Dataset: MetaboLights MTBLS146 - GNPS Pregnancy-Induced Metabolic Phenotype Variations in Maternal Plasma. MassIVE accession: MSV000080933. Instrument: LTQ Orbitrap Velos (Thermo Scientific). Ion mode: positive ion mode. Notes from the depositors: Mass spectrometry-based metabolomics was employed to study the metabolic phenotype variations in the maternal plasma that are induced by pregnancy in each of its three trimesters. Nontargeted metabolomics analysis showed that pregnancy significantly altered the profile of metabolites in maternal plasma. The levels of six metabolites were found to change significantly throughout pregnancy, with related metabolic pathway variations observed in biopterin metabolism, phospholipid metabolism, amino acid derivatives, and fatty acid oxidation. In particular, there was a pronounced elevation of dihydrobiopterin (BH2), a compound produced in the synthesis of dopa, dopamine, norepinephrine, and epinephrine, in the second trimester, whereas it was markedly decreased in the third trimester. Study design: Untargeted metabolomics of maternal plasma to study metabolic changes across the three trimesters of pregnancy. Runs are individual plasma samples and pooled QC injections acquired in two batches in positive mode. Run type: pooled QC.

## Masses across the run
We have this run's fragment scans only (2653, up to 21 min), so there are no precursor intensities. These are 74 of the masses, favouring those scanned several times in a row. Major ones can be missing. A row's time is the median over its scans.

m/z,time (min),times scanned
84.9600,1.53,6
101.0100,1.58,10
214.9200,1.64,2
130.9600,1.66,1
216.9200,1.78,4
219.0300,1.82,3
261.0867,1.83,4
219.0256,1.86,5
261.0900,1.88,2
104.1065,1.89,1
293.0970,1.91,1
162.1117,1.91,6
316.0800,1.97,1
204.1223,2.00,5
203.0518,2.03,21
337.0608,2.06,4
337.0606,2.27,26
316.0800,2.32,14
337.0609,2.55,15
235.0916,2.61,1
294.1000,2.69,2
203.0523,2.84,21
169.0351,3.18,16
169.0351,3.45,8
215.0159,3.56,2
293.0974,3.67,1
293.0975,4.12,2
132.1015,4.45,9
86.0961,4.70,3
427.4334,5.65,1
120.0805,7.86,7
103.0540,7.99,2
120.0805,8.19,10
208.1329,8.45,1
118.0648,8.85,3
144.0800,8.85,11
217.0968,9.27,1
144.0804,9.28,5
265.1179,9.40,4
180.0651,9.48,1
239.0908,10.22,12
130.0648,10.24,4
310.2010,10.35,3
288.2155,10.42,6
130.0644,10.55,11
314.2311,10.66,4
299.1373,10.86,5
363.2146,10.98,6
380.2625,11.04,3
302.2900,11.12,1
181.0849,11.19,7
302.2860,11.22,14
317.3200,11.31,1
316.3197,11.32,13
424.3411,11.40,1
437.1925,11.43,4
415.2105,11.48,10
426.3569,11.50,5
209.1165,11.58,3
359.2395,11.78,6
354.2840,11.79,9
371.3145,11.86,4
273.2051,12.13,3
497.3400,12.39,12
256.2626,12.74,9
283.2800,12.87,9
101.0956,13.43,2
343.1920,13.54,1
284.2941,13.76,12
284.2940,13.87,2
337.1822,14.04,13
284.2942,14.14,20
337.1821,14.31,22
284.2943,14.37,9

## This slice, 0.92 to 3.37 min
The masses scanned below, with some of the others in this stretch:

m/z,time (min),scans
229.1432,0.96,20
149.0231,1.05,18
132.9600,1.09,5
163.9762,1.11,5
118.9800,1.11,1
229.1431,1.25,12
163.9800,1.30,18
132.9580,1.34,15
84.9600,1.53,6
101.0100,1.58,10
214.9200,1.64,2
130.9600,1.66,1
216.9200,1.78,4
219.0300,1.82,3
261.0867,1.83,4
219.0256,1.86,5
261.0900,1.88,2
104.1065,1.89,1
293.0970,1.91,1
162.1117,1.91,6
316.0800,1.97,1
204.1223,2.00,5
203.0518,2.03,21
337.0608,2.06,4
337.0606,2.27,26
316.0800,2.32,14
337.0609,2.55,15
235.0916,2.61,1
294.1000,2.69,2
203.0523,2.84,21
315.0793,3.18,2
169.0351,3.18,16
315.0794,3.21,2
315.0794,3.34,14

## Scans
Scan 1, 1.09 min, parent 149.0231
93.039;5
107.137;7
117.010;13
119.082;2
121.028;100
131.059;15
Best ion formula, uncertain: C8H5O3+.
Annotated peaks: 121.028 C7H5O2+ (CO lost)

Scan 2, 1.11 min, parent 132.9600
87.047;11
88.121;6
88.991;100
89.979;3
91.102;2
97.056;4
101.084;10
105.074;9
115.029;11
Reads as inorganic or metal-containing ion. A better scan would help confirm this.

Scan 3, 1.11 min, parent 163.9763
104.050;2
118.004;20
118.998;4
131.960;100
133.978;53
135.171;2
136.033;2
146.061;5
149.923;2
Reads as inorganic or metal-containing ion. A better scan would help confirm this.

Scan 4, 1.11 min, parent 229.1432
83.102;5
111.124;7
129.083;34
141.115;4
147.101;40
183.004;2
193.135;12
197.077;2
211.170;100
Best ion formula, uncertain: C12H21O4+. A better scan would help confirm this. Much of the strong signal is not assigned to this ion.

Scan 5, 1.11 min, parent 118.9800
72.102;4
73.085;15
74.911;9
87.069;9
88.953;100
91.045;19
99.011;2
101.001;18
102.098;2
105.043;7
Reads as inorganic or metal-containing ion. A better scan would help confirm this.

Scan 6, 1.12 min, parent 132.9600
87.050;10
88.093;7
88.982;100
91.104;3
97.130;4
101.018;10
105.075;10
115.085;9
Reads as inorganic or metal-containing ion.

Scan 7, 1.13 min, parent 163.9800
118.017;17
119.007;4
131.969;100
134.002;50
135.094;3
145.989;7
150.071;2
Reads as inorganic or metal-containing ion. A better scan would help confirm this.

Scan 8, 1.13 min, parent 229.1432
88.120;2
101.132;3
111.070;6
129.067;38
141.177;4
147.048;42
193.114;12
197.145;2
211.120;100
Best ion formula, uncertain: C12H21O4+. A better scan would help confirm this. Much of the strong signal is not assigned to this ion.

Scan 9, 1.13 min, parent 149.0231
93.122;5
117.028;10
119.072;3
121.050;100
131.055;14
Best ion formula, uncertain: C8H5O3+. A better scan would help confirm this. Much of the strong signal is not assigned to this ion.

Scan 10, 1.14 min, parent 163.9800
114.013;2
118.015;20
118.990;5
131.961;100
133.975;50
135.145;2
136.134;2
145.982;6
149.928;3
Reads as inorganic or metal-containing ion. A better scan would help confirm this.

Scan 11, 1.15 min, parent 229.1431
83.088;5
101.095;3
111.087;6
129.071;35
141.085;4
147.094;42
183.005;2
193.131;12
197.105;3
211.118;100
Ion formula C12H21O4+; adduct and structure open. A better scan would help confirm this. Much of the strong signal is not assigned to this ion.

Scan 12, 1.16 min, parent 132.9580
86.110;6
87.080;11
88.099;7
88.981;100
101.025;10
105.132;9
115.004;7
Reads as inorganic or metal-containing ion. A better scan would help confirm this.

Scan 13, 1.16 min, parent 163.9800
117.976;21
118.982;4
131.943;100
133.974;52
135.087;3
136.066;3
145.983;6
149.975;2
Reads as inorganic or metal-containing ion. A better scan would help confirm this.

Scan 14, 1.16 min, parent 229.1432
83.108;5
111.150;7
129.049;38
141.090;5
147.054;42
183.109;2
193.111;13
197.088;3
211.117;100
Ion formula C12H21O4+; adduct and structure open. A better scan would help confirm this. Much of the strong signal is not assigned to this ion.

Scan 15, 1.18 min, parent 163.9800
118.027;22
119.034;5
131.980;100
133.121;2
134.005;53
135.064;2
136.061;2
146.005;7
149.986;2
Reads as inorganic or metal-containing ion. A better scan would help confirm this.

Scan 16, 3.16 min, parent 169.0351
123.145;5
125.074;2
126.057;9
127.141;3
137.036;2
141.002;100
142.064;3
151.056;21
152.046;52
Ion formula C5H5N4O3+; adduct and structure open. A better scan would help confirm this. Much of the strong signal is not assigned to this ion.

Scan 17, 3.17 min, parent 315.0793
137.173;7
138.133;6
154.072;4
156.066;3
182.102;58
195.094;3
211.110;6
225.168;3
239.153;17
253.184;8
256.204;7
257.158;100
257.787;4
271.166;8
Best ion formula, uncertain: C10H16N2NaO8+. A better scan would help confirm this. Much of the strong signal is not assigned to this ion.

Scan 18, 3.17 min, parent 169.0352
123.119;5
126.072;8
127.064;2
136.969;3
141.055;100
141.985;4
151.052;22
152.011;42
Ion formula C5H5N4O3+; adduct and structure open. A better scan would help confirm this. Much of the strong signal is not assigned to this ion.

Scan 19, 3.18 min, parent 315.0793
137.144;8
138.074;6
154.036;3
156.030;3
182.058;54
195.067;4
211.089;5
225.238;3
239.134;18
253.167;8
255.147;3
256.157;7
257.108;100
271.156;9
Best ion formula, uncertain: C10H16N2NaO8+. A better scan would help confirm this. Much of the strong signal is not assigned to this ion.

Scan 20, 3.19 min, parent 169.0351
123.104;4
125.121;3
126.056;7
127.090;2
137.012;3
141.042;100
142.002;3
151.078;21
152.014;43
[M+H]+ of C5H4N4O3, probably Uric acid, O=c1[nH]c(=O)c2[nH]c(O)nc2[nH]1.
Ranked candidates for C5H4N4O3 [M+H]+: Uric acid, O=c1[nH]c(=O)c2[nH]c(O)nc2[nH]1 (0.87) | other (0.13)
Annotated peaks: 141.042 C4H5N4O2+ (CO lost)

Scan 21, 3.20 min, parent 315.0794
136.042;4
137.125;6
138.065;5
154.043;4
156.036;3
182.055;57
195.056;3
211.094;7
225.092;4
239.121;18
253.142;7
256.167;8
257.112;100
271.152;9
Best ion formula, uncertain: C10H16N2NaO8+. A better scan would help confirm this. Much of the strong signal is not assigned to this ion.

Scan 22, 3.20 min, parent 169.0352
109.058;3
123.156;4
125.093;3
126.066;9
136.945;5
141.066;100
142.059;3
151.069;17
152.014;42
Ion formula C5H5N4O3+; adduct and structure open. A better scan would help confirm this. Much of the strong signal is not assigned to this ion.

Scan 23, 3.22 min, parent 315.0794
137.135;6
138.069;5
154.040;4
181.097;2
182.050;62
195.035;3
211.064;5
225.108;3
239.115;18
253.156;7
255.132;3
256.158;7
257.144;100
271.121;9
Ion formula C10H16N2NaO8+; adduct and structure open. A better scan would help confirm this. Much of the strong signal is not assigned to this ion.

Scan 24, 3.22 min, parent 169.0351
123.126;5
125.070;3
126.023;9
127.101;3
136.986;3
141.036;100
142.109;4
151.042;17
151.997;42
Ion formula C5H5N4O3+; adduct and structure open. A better scan would help confirm this. Much of the strong signal is not assigned to this ion.

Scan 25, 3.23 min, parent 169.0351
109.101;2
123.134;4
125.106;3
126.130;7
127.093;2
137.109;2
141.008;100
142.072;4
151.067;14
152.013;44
Ion formula C5H5N4O3+; adduct and structure open. A better scan would help confirm this. Much of the strong signal is not assigned to this ion.

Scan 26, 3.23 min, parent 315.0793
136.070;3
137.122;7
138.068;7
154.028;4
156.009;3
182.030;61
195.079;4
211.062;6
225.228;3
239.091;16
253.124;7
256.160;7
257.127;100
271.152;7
Best ion formula, uncertain: C10H16N2NaO8+. A better scan would help confirm this. Much of the strong signal is not assigned to this ion.

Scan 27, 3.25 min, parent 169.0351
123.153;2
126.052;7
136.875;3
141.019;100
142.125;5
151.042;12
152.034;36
Best ion formula, uncertain: C5H5N4O3+. A better scan would help confirm this. Much of the strong signal is not assigned to this ion.

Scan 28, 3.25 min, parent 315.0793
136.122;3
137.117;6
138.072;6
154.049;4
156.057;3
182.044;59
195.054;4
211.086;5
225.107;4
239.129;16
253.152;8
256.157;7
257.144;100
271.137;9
Ion formula C10H16N2NaO8+; adduct and structure open. A better scan would help confirm this. Much of the strong signal is not assigned to this ion.

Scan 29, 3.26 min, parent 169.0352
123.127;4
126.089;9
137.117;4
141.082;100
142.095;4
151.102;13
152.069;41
Best ion formula, uncertain: C5H5N4O3+. A better scan would help confirm this. Much of the strong signal is not assigned to this ion.

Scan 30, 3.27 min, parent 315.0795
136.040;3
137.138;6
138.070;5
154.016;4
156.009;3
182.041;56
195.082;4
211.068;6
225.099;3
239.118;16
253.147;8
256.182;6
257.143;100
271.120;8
Best ion formula, uncertain: C10H16N2NaO8+. A better scan would help confirm this. Much of the strong signal is not assigned to this ion.

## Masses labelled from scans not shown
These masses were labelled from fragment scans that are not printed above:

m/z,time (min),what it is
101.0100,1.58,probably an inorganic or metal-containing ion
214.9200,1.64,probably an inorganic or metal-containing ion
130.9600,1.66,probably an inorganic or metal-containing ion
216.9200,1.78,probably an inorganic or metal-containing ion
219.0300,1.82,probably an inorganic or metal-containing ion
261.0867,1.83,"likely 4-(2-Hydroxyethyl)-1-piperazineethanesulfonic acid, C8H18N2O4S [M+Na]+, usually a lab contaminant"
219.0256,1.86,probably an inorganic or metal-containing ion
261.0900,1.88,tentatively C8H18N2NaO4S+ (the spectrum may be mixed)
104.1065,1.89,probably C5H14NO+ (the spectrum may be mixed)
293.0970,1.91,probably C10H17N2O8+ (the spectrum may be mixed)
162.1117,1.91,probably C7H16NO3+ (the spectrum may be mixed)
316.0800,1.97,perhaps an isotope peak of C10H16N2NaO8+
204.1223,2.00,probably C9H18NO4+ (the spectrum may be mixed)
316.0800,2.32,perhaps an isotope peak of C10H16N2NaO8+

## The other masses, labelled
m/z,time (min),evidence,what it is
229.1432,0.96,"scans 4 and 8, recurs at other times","tentatively C12H21O4+ (the spectrum may be mixed) (perhaps background, or a peak's tail)"
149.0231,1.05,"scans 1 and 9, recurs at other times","tentatively C8H5O3+ (perhaps background, or a peak's tail)"
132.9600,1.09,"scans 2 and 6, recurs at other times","probably an inorganic or metal-containing ion (perhaps background, or a peak's tail)"
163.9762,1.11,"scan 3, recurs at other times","probably an inorganic or metal-containing ion (perhaps background, or a peak's tail)"
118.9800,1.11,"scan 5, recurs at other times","probably an inorganic or metal-containing ion (perhaps background, or a peak's tail)"
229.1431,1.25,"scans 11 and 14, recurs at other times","probably C12H21O4+ (the spectrum may be mixed) (perhaps background, or a peak's tail)"
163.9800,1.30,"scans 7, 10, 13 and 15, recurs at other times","probably an inorganic or metal-containing ion (perhaps background, or a peak's tail)"
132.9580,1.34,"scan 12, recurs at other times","probably an inorganic or metal-containing ion (perhaps background, or a peak's tail)"
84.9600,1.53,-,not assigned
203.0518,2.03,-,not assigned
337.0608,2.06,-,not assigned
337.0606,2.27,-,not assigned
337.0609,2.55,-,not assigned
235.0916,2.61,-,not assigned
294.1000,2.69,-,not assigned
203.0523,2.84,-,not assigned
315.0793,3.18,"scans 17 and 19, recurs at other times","tentatively C10H16N2NaO8+ (the spectrum may be mixed) (perhaps background, or a peak's tail)"
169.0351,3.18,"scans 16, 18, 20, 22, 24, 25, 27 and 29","likely Uric acid, C5H4N4O3 [M+H]+"
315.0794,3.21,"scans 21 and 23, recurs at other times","tentatively C10H16N2NaO8+ (the spectrum may be mixed) (perhaps background, or a peak's tail)"
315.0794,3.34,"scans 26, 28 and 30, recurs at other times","tentatively C10H16N2NaO8+ (the spectrum may be mixed) (perhaps background, or a peak's tail)"